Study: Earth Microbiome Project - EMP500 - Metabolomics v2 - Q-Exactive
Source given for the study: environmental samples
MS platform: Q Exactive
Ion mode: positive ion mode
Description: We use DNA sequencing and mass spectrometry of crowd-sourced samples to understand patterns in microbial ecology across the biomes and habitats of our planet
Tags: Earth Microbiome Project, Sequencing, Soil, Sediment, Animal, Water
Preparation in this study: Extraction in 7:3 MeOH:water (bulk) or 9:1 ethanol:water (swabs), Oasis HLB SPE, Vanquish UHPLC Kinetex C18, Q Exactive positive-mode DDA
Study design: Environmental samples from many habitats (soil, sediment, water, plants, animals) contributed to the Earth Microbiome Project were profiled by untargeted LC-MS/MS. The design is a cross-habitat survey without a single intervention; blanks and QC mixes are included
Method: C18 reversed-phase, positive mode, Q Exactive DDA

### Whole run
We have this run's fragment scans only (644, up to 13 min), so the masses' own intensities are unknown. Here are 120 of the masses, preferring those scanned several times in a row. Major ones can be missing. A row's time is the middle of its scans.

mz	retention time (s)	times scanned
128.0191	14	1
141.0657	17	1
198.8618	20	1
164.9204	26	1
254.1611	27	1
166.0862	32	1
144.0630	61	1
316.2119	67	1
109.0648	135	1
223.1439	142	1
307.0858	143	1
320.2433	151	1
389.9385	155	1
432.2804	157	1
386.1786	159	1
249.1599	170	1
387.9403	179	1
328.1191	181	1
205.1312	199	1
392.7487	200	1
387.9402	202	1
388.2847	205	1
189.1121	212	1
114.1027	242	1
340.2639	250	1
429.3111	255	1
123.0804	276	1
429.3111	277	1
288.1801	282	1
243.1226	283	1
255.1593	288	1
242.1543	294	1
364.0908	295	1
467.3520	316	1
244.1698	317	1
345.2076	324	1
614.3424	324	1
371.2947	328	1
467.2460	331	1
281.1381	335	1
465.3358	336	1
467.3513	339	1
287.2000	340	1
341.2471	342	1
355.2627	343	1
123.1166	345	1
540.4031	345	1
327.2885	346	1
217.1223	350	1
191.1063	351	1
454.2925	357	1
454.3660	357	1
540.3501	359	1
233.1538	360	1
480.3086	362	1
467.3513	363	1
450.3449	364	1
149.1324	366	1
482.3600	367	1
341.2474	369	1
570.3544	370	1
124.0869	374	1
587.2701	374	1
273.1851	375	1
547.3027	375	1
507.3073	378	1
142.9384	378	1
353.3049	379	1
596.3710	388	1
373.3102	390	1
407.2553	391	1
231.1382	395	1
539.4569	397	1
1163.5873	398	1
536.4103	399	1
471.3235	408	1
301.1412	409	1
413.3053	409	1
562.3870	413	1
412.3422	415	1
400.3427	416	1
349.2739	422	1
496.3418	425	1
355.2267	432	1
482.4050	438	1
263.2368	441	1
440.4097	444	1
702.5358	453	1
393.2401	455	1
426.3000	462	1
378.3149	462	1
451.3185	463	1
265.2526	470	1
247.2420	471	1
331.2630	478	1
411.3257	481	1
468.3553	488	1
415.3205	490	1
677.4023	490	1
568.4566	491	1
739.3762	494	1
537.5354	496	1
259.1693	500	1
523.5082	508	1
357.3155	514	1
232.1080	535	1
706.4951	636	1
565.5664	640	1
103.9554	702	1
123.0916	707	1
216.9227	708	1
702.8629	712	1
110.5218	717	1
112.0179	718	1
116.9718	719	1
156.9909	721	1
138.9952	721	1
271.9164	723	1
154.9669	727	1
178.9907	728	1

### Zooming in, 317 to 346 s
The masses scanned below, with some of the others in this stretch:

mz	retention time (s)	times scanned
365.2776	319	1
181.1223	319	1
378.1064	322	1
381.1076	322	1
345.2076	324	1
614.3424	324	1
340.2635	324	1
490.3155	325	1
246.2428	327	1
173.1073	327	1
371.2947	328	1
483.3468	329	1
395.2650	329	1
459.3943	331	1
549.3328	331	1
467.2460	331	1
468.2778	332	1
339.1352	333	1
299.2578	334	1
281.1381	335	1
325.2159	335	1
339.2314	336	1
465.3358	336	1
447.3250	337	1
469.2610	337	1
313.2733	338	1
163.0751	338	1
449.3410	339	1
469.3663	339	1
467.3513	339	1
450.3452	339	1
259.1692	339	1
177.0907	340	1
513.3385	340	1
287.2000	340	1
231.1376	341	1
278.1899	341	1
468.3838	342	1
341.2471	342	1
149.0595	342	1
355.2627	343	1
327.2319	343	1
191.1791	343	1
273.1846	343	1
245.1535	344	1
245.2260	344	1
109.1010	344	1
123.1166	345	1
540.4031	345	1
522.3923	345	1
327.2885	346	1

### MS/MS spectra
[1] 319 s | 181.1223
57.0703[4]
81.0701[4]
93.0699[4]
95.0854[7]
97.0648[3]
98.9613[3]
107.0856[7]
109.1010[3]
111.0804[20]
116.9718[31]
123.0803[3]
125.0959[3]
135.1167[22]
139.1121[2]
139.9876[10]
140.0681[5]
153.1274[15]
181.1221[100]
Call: Ion formula C11H17O2+; adduct and structure open.
Peak assignments:
181.1221 C11H17O2+ precursor
153.1274 C10H17O+ (loss of CO)
139.1121 C9H15O+ (loss of C2H2O)
135.1167 C10H15+ (loss of CH2O2)
125.0959 C8H13O+ (loss of C3H4O)
123.0803 C8H11O+ (loss of C3H6O)
111.0804 C7H11O+ (loss of C4H6O)
109.1010 C8H13+ (loss of C3H4O2)
107.0856 C8H11+ (loss of C3H6O2)
97.0648 C6H9O+ (loss of C5H8O)
95.0854 C7H11+ (loss of C4H6O2)
93.0699 C7H9+ (loss of C4H8O2)
81.0701 C6H9+
57.0703 C4H9+

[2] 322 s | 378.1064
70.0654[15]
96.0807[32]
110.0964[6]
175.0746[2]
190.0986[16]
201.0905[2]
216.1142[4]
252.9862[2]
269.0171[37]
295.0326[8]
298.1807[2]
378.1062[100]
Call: Tentative formulas, best first: C19H25BrNO2+ 0.60; C13H21N3O8P+ 0.24. The first would be C19H24BrNO2 as [M+H]+. Under C19H25BrNO2+: fragments: 298.1807 C19H24NO2+, 295.0326 C14H16BrO2+, 269.0171 C12H14BrO2+, 252.9862 C11H10BrO2+, 201.0905 C13H13O2+, 175.0746 C11H11O2+, 110.0964 C7H12N+, 96.0807 C6H10N+, 70.0654 C4H8N+. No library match.

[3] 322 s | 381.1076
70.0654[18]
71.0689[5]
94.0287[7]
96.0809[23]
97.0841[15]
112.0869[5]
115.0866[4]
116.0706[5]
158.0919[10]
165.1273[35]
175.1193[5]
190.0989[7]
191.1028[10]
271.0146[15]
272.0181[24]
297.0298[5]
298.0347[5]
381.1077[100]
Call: By mass alone: 165.1273 C11H17O+, 158.0919 C6H12N3O2+, 116.0706 C5H10NO2+, 115.0866 C5H11N2O+, 112.0869 C5H10N3+, 96.0809 C6H10N+, 94.0287 C5H4NO+, 70.0654 C4H8N+. Tentative formulas, best first: C12H21N4O8S+ 0.19; C20H17N2O6+ 0.14. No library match.

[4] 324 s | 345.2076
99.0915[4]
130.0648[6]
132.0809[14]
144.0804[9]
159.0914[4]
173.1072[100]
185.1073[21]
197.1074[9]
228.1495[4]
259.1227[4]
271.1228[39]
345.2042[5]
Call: Ion formula C22H25N4+; adduct and structure open.
Peak assignments:
345.2042 C22H25N4+ precursor
271.1228 C19H15N2+ (loss of C3H10N2)
259.1227 C18H15N2+ (loss of C4H10N2)
228.1495 C14H18N3+
197.1074 C13H13N2+
185.1073 C12H13N2+
173.1072 C11H13N2+
159.0914 C10H11N2+
144.0804 C10H10N+
132.0809 C9H10N+
130.0648 C9H8N+
99.0915 C5H11N2+

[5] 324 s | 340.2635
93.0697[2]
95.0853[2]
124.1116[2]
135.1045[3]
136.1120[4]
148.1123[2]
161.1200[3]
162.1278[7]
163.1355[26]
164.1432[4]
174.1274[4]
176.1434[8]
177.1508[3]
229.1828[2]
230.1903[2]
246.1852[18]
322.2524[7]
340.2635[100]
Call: Ion C23H34NO+, likely [M+H]+ of C23H33NO; structure open.
Peak assignments:
340.2635 C23H34NO+ precursor
322.2524 C23H32N+ (loss of H2O)
246.1852 C16H24NO+ (loss of C7H10)
230.1903 C16H24N+
176.1434 C12H18N+
174.1274 C12H16N+
164.1432 C11H18N+
163.1355 C11H17N+•
162.1278 C11H16N+
161.1200 C11H15N+•
148.1123 C10H14N+
136.1120 C9H14N+
135.1045 C9H13N+•
124.1116 C8H14N+
95.0853 C7H11+
93.0697 C7H9+

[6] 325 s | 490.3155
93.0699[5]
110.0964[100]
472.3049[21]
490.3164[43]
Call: Ion formula C28H44NO6+; adduct and structure open.
Peak assignments:
490.3164 C28H44NO6+ precursor
472.3049 C28H42NO5+ (loss of H2O)
110.0964 C7H12N+
93.0699 C7H9+

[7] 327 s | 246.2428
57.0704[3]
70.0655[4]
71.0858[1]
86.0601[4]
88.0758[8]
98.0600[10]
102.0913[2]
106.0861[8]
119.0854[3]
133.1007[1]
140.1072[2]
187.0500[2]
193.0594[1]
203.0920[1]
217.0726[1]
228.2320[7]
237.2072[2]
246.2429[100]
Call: Ion formula C14H32NO2+; adduct and structure open. Class: Fatty Acyls.
Peak assignments:
246.2429 C14H32NO2+ precursor
228.2320 C14H30NO+ (loss of H2O)
71.0858 C5H11+
57.0704 C4H9+

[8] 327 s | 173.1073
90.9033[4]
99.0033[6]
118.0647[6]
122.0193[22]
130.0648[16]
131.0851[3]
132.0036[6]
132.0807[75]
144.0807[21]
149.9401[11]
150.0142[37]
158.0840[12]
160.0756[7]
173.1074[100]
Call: Ion formula C11H13N2+; adduct and structure open.
Chance of each structure for C11H14N2O [M+H-H2O]+:
2-(1H-indol-3-yl)-1-(methylamino)ethanol, CNC(O)Cc1c[nH]c2ccccc12 0.35
none of these 0.65
Peak assignments:
173.1074 C11H13N2+ precursor
158.0840 C10H10N2+•
144.0807 C10H10N+ (loss of CH3N)
132.0807 C9H10N+ (loss of C2H3N)
131.0851 C10H11+ (loss of CH2N2)
130.0648 C9H8N+ (loss of C2H5N)
118.0647 C8H8N+ (loss of C3H5N)

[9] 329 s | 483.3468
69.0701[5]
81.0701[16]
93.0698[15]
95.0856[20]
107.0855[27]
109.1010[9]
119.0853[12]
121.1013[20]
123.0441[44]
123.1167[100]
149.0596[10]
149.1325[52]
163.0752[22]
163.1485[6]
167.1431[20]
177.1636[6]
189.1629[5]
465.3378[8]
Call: Ion formula C31H47O4+; adduct and structure open.
Peak assignments:
189.1629 C14H21+
177.1636 C13H21+
167.1431 C11H19O+
163.1485 C12H19+
163.0752 C10H11O2+
149.1325 C11H17+
149.0596 C9H9O2+
123.1167 C9H15+
123.0441 C7H7O2+
121.1013 C9H13+
119.0853 C9H11+
109.1010 C8H13+
107.0855 C8H11+
95.0856 C7H11+
93.0698 C7H9+
81.0701 C6H9+
69.0701 C5H9+

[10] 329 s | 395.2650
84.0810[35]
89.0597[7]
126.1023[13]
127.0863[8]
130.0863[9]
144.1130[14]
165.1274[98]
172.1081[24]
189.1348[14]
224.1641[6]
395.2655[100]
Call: Ion C20H35N4O4+, likely [M+H]+ of C20H34N4O4; structure open. Class: Carboxylic acids and derivatives.
Peak assignments:
395.2655 C20H35N4O4+ precursor
224.1641 C13H22NO2+
189.1348 C7H17N4O2+
172.1081 C7H14N3O2+
165.1274 C11H17O+
144.1130 C6H14N3O+
130.0863 C6H12NO2+
127.0863 C6H11N2O+
126.1023 C6H12N3+
84.0810 C5H10N+

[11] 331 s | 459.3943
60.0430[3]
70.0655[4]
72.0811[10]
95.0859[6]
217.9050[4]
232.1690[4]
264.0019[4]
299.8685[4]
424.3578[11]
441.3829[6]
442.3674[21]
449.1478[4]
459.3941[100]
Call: Ion formula C29H51N2O2+; adduct and structure open.
Peak assignments:
459.3941 C29H51N2O2+ precursor
442.3674 C29H48NO2+ (loss of NH3)
441.3829 C29H49N2O+ (loss of H2O)
424.3578 C29H46NO+ (loss of H2O + NH3)
232.1690 C15H22NO+
95.0859 C7H11+
72.0811 C4H10N+
70.0655 C4H8N+

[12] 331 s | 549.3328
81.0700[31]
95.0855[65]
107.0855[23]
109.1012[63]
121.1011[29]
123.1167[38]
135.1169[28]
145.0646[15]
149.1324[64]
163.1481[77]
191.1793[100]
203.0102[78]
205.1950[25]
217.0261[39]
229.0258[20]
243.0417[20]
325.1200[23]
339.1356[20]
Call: Tentative formulas, best first: C31H50O6P+ 0.71. The first would be C31H49O6P as [M+H]+. Under C31H50O6P+: assigned ions: 339.1356 C17H24O5P+, 325.1200 C16H22O5P+, 243.0417 C10H12O5P+, 229.0258 C9H10O5P+, 217.0261 C8H10O5P+, 205.1950 C15H25+, 203.0102 C7H8O5P+, 191.1793 C14H23+, 163.1481 C12H19+, 149.1324 C11H17+, 145.0646 C10H9O+, 135.1169 C10H15+, 123.1167 C9H15+, 121.1011 C9H13+, 109.1012 C8H13+, 107.0855 C8H11+, 95.0855 C7H11+, 81.0700 C6H9+. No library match.

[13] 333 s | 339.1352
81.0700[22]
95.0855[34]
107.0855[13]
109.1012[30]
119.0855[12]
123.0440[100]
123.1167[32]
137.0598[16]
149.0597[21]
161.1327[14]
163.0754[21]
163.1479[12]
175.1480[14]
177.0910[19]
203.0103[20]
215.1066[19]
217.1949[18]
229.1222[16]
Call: By mass alone: 163.1479 C12H19+, 161.1327 C12H17+, 137.0598 C8H9O2+, 123.1167 C9H15+, 123.0440 C7H7O2+, 119.0855 C9H11+, 109.1012 C8H13+, 107.0855 C8H11+, 95.0855 C7H11+, 81.0700 C6H9+. Tentative formulas, best first: C17H24O5P+ 0.13. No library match.

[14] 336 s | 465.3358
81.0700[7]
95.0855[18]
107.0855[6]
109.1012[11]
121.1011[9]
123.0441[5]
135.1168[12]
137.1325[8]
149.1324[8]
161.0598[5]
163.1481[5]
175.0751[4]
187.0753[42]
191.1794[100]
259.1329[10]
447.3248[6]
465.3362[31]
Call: Tentative composition C31H45O3+.
Peak assignments:
465.3362 C31H45O3+ precursor
447.3248 C31H43O2+ (loss of H2O)
259.1329 C16H19O3+
191.1794 C14H23+
187.0753 C12H11O2+
175.0751 C11H11O2+
163.1481 C12H19+
161.0598 C10H9O2+
149.1324 C11H17+
137.1325 C10H17+
135.1168 C10H15+
123.0441 C7H7O2+
121.1011 C9H13+
109.1012 C8H13+
107.0855 C8H11+
95.0855 C7H11+
81.0700 C6H9+

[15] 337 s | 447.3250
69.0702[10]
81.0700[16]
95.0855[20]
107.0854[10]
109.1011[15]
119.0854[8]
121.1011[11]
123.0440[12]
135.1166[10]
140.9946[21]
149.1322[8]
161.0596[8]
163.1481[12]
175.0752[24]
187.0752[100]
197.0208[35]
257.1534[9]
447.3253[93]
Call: By mass alone: 163.1481 C12H19+, 149.1322 C11H17+, 135.1166 C10H15+, 123.0440 C7H7O2+, 121.1011 C9H13+, 119.0854 C9H11+, 109.1011 C8H13+, 107.0854 C8H11+, 95.0855 C7H11+, 81.0700 C6H9+, 69.0702 C5H9+. No formula scored well. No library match.

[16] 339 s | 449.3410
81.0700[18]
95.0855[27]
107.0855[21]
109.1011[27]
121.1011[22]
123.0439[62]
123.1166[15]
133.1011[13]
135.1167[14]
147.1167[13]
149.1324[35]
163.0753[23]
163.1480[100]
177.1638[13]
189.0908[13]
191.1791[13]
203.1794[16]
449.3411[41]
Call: Tentative composition C31H45O2+. Class: Prenol lipids.
Peak assignments:
449.3411 C31H45O2+ precursor
203.1794 C15H23+
191.1791 C14H23+
189.0908 C12H13O2+
177.1638 C13H21+
163.1480 C12H19+
163.0753 C10H11O2+
149.1324 C11H17+
147.1167 C11H15+
135.1167 C10H15+
133.1011 C10H13+
123.1166 C9H15+
123.0439 C7H7O2+
121.1011 C9H13+
109.1011 C8H13+
107.0855 C8H11+
95.0855 C7H11+
81.0700 C6H9+

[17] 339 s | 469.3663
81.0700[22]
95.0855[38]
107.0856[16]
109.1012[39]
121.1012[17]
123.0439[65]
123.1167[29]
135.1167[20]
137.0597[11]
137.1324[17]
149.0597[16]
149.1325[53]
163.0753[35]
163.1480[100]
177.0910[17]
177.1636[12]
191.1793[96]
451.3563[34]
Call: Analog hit: Allobetulin | CC1(C)CCC23CCC4(C)C(CCC5C6(C)CCC(O)C(C)(C)C6CCC54C)C2C1OC3 | [M+H-H2O]+ | delta +43.9898 | +CO2. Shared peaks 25, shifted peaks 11. Ion formula C31H49O3+. Most simply a carboxyl group added, position undetermined. The link is tentative.
Peak assignments:
451.3563 C31H47O2+ (loss of H2O)
191.1793 C14H23+
177.1636 C13H21+
177.0910 C11H13O2+
163.1480 C12H19+
163.0753 C10H11O2+
149.1325 C11H17+
149.0597 C9H9O2+
137.1324 C10H17+
137.0597 C8H9O2+
135.1167 C10H15+
123.1167 C9H15+
123.0439 C7H7O2+
121.1012 C9H13+
109.1012 C8H13+
107.0856 C8H11+
95.0855 C7H11+
81.0700 C6H9+

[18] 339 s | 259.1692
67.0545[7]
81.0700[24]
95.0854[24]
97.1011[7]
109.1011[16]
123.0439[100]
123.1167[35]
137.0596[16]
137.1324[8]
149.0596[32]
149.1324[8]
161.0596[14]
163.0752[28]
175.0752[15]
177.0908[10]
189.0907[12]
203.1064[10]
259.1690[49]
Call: Ion formula C17H23O2+; adduct and structure open.
Peak assignments:
259.1690 C17H23O2+ precursor
203.1064 C13H15O2+ (loss of C4H8)
189.0907 C12H13O2+ (loss of C5H10)
177.0908 C11H13O2+ (loss of C6H10)
175.0752 C11H11O2+ (loss of C6H12)
163.0752 C10H11O2+ (loss of C7H12)
161.0596 C10H9O2+ (loss of C7H14)
149.1324 C11H17+
149.0596 C9H9O2+
137.1324 C10H17+
137.0596 C8H9O2+
123.1167 C9H15+
123.0439 C7H7O2+
109.1011 C8H13+
97.1011 C7H13+
95.0854 C7H11+
81.0700 C6H9+
67.0545 C5H7+

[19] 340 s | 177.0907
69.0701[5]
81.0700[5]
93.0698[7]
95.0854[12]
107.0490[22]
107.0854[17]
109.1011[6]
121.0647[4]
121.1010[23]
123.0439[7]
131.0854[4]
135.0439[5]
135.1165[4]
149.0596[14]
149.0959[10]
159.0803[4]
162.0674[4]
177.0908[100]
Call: Ion formula C11H13O2+; adduct and structure open.
Peak assignments:
177.0908 C11H13O2+ precursor
162.0674 C10H10O2+•
159.0803 C11H11O+ (loss of H2O)
149.0959 C10H13O+ (loss of CO)
149.0596 C9H9O2+ (loss of C2H4)
135.0439 C8H7O2+ (loss of C3H6)
131.0854 C10H11+ (loss of CH2O2)
123.0439 C7H7O2+ (loss of C4H6)
121.1010 C9H13+ (loss of C2O2)
121.0647 C8H9O+ (loss of C3H4O)
107.0854 C8H11+ (loss of C3H2O2)
107.0490 C7H7O+ (loss of C4H6O)
95.0854 C7H11+ (loss of C4H2O2)
93.0698 C7H9+ (loss of C4H4O2)
81.0700 C6H9+ (loss of C5H4O2)
69.0701 C5H9+

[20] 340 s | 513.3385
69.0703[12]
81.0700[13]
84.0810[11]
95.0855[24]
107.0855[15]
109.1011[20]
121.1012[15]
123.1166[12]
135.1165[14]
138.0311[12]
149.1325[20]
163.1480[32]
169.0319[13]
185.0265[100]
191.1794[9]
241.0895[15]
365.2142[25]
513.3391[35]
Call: C30H43F2N4O+ fits the precursor's mass; [M+H]+ of C30H42F2N4O. Structure not assigned.
Peak assignments:
513.3391 C30H43F2N4O+ precursor
241.0895 C10H11F2N4O+
191.1794 C14H23+
169.0319 C6H3F2N4+
163.1480 C12H19+
149.1325 C11H17+
135.1165 C10H15+
123.1166 C9H15+
121.1012 C9H13+
109.1011 C8H13+
107.0855 C8H11+
95.0855 C7H11+
84.0810 C5H10N+
81.0700 C6H9+
69.0703 C5H9+

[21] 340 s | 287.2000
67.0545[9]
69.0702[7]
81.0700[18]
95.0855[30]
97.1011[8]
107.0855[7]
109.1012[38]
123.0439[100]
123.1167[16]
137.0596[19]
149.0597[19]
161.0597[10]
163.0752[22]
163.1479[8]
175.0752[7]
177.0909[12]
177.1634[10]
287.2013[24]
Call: Ion formula C19H27O2+; adduct and structure open.
Peak assignments:
287.2013 C19H27O2+ precursor
177.1634 C13H21+
177.0909 C11H13O2+
175.0752 C11H11O2+
163.1479 C12H19+
163.0752 C10H11O2+
161.0597 C10H9O2+
149.0597 C9H9O2+
137.0596 C8H9O2+
123.1167 C9H15+
123.0439 C7H7O2+
109.1012 C8H13+
107.0855 C8H11+
97.1011 C7H13+
95.0855 C7H11+
81.0700 C6H9+
69.0702 C5H9+
67.0545 C5H7+

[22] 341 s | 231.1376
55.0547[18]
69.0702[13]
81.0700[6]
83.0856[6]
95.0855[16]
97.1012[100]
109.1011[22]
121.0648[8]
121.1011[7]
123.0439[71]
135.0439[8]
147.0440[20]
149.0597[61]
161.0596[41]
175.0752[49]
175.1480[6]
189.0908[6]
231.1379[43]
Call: Ion formula C15H19O2+; adduct and structure open.
Peak assignments:
231.1379 C15H19O2+ precursor
189.0908 C12H13O2+ (loss of C3H6)
175.1480 C13H19+ (loss of C2O2)
175.0752 C11H11O2+ (loss of C4H8)
161.0596 C10H9O2+ (loss of C5H10)
149.0597 C9H9O2+ (loss of C6H10)
147.0440 C9H7O2+ (loss of C6H12)
135.0439 C8H7O2+ (loss of C7H12)
123.0439 C7H7O2+
121.1011 C9H13+
121.0648 C8H9O+
109.1011 C8H13+
97.1012 C7H13+
95.0855 C7H11+
83.0856 C6H11+
81.0700 C6H9+
69.0702 C5H9+
55.0547 C4H7+

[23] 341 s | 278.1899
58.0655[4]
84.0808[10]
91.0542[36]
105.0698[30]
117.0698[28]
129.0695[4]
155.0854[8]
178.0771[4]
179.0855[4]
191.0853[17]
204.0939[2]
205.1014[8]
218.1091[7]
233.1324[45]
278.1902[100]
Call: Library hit: Amitriptyline; C20H23N; [M+H]+; C(C=C1c2ccccc2CCc2ccccc21)CN(C)C. (Benzenoids / Dibenzocycloheptenes).
Peak assignments:
278.1902 C20H24N+ precursor
233.1324 C18H17+ (loss of C2H7N)
218.1091 C17H14+•
205.1014 C16H13+ (loss of C4H11N)
191.0853 C15H11+ (loss of C5H13N)
179.0855 C14H11+ (loss of C6H13N)
155.0854 C12H11+
129.0695 C10H9+
117.0698 C9H9+
105.0698 C8H9+
91.0542 C7H7+ benzyl/tropylium
84.0808 C5H10N+
58.0655 C3H8N+ dimethyliminium

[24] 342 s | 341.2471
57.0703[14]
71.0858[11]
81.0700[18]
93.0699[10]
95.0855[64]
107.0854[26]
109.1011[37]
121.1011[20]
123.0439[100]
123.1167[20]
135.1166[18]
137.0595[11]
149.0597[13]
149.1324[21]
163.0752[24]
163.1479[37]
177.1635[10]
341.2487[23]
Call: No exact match. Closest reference: a known compound, CC(C)=CCCC(C)=CCCC(C)=CCC=C(C)CCc1cc(O)ccc1O ([M+H]+ 383.2945), shifted by -42.0470 (-C3H6). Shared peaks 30, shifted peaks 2. So [M+H]+ of C23H32O2. Treat the relationship as a lead only.
Peak assignments:
341.2487 C23H33O2+ precursor
177.1635 C13H21+
163.1479 C12H19+
163.0752 C10H11O2+
149.1324 C11H17+
149.0597 C9H9O2+
137.0595 C8H9O2+
135.1166 C10H15+
123.1167 C9H15+
123.0439 C7H7O2+
121.1011 C9H13+
109.1011 C8H13+
107.0854 C8H11+
95.0855 C7H11+
93.0699 C7H9+
81.0700 C6H9+

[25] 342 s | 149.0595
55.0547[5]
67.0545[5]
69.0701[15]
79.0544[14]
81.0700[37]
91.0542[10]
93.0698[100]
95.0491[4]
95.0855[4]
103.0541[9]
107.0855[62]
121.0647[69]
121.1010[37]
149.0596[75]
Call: Ion formula C9H9O2+; adduct and structure open.
Peak assignments:
149.0596 C9H9O2+ precursor
121.0647 C8H9O+ (loss of CO)
103.0541 C8H7+ (loss of CH2O2)
95.0491 C6H7O+ (loss of C3H2O)
93.0698 C7H9+ (loss of C2O2)
91.0542 C7H7+ (loss of C2H2O2)
79.0544 C6H7+ (loss of C3H2O2)
67.0545 C5H7+ (loss of C4H2O2)

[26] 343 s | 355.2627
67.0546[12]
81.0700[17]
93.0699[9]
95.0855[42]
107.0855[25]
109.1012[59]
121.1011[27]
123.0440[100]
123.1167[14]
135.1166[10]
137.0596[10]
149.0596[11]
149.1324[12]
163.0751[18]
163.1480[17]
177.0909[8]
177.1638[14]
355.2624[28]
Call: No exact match. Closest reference: a known compound, CC(C)=CCCC(C)=CCCC(C)=CCC=C(C)CCc1cc(O)ccc1O ([M+H]+ 383.2945), shifted by -28.0313 (-C2H4). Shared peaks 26, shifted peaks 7. That gives C24H34O2 ([M+H]+). The link is tentative.
Peak assignments:
355.2624 C24H35O2+ precursor
177.1638 C13H21+
177.0909 C11H13O2+
163.1480 C12H19+
163.0751 C10H11O2+
149.1324 C11H17+
149.0596 C9H9O2+
137.0596 C8H9O2+
135.1166 C10H15+
123.1167 C9H15+
123.0440 C7H7O2+
121.1011 C9H13+
109.1012 C8H13+
107.0855 C8H11+
95.0855 C7H11+
93.0699 C7H9+
81.0700 C6H9+
67.0546 C5H7+

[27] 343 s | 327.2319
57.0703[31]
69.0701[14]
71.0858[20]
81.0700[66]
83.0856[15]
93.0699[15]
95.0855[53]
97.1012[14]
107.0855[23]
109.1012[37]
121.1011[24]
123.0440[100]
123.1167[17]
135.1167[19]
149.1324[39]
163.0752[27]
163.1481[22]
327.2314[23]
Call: Ion formula C22H31O2+; adduct and structure open. Class: Prenol lipids.
Peak assignments:
327.2314 C22H31O2+ precursor
163.1481 C12H19+
163.0752 C10H11O2+
149.1324 C11H17+
135.1167 C10H15+
123.1167 C9H15+
123.0440 C7H7O2+
121.1011 C9H13+
109.1012 C8H13+
107.0855 C8H11+
97.1012 C7H13+
95.0855 C7H11+
93.0699 C7H9+
83.0856 C6H11+
81.0700 C6H9+
71.0858 C5H11+
69.0701 C5H9+
57.0703 C4H9+

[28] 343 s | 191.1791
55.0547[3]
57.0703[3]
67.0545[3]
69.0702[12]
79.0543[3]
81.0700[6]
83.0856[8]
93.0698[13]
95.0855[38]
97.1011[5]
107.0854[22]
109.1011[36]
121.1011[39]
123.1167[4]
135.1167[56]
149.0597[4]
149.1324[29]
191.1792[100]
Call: Ion formula C14H23+; adduct and structure open.
Peak assignments:
191.1792 C14H23+ precursor
149.1324 C11H17+ (loss of C3H6)
135.1167 C10H15+ (loss of C4H8)
123.1167 C9H15+ (loss of C5H8)
121.1011 C9H13+ (loss of C5H10)
109.1011 C8H13+ (loss of C6H10)
107.0854 C8H11+ (loss of C6H12)
97.1011 C7H13+ (loss of C7H10)
95.0855 C7H11+ (loss of C7H12)
93.0698 C7H9+ (loss of C7H14)
83.0856 C6H11+
81.0700 C6H9+
79.0543 C6H7+
69.0702 C5H9+
67.0545 C5H7+
57.0703 C4H9+
55.0547 C4H7+

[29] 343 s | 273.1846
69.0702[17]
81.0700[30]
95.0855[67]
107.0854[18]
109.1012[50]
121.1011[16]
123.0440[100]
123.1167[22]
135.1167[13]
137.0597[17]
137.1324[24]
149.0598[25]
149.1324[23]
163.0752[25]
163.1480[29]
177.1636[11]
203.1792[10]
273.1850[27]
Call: Ion formula C18H25O2+; adduct and structure open.
Chance of each structure for C18H24O2 [M+H]+:
3-Hydroxybakuchiol, C=CC(C)(C=Cc1ccc(O)c(O)c1)CCC=C(C)C 0.14
none of these 0.86
Peak assignments:
273.1850 C18H25O2+ precursor
203.1792 C15H23+ (loss of C3H2O2)
177.1636 C13H21+ (loss of C5H4O2)
163.1480 C12H19+
163.0752 C10H11O2+
149.1324 C11H17+
149.0598 C9H9O2+
137.1324 C10H17+
137.0597 C8H9O2+
135.1167 C10H15+
123.1167 C9H15+
123.0440 C7H7O2+
121.1011 C9H13+
109.1012 C8H13+
107.0854 C8H11+
95.0855 C7H11+
81.0700 C6H9+
69.0702 C5H9+

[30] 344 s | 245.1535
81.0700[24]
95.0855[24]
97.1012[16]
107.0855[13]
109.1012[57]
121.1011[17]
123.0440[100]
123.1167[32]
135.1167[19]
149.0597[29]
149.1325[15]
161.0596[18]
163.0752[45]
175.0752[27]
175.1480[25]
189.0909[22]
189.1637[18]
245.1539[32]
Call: Ion formula C16H21O2+; adduct and structure open.
Peak assignments:
245.1539 C16H21O2+ precursor
189.1637 C14H21+ (loss of C2O2)
189.0909 C12H13O2+ (loss of C4H8)
175.1480 C13H19+ (loss of C3H2O2)
175.0752 C11H11O2+ (loss of C5H10)
163.0752 C10H11O2+ (loss of C6H10)
161.0596 C10H9O2+ (loss of C6H12)
149.1325 C11H17+ (loss of C5H4O2)
149.0597 C9H9O2+ (loss of C7H12)
135.1167 C10H15+
123.1167 C9H15+
123.0440 C7H7O2+
121.1011 C9H13+
109.1012 C8H13+
107.0855 C8H11+
97.1012 C7H13+
95.0855 C7H11+
81.0700 C6H9+

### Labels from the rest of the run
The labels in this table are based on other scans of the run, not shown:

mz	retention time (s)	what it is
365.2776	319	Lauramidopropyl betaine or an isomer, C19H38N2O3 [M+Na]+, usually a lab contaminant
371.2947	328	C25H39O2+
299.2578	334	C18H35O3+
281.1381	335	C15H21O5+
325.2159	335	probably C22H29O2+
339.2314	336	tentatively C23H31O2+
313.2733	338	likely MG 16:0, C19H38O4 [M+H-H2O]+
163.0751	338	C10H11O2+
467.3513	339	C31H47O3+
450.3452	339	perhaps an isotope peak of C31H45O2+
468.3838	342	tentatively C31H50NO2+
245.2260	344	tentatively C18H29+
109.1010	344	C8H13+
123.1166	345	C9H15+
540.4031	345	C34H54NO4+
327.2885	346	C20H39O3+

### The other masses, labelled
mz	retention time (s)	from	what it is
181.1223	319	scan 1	C11H17O2+
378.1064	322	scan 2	not assigned
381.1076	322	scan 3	not assigned
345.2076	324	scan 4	C22H25N4+
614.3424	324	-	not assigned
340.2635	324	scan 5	probably C23H33NO [M+H]+
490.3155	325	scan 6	C28H44NO6+
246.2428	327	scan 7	C14H32NO2+
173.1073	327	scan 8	C11H13N2+
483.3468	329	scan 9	C31H47O4+
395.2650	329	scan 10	probably C20H34N4O4 [M+H]+
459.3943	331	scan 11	C29H51N2O2+
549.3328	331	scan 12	not assigned
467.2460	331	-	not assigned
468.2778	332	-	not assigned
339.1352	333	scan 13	not assigned
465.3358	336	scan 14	tentatively C31H45O3+
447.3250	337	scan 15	not assigned
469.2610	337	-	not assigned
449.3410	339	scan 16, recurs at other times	tentatively C31H45O2+ (perhaps background, or a peak's tail)
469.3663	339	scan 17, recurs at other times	C31H49O3+ (perhaps background, or a peak's tail)
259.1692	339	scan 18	C17H23O2+
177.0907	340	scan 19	C11H13O2+
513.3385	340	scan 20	probably C30H42F2N4O [M+H]+
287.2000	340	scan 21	C19H27O2+
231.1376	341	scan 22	C15H19O2+
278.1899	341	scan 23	putatively Amitriptyline, C20H23N [M+H]+
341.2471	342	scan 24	probably C23H32O2 [M+H]+
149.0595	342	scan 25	C9H9O2+
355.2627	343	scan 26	probably C24H34O2 [M+H]+
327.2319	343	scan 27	C22H31O2+
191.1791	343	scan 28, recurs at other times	C14H23+ (perhaps background, or a peak's tail)
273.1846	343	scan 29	C18H25O2+
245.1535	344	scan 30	C16H21O2+
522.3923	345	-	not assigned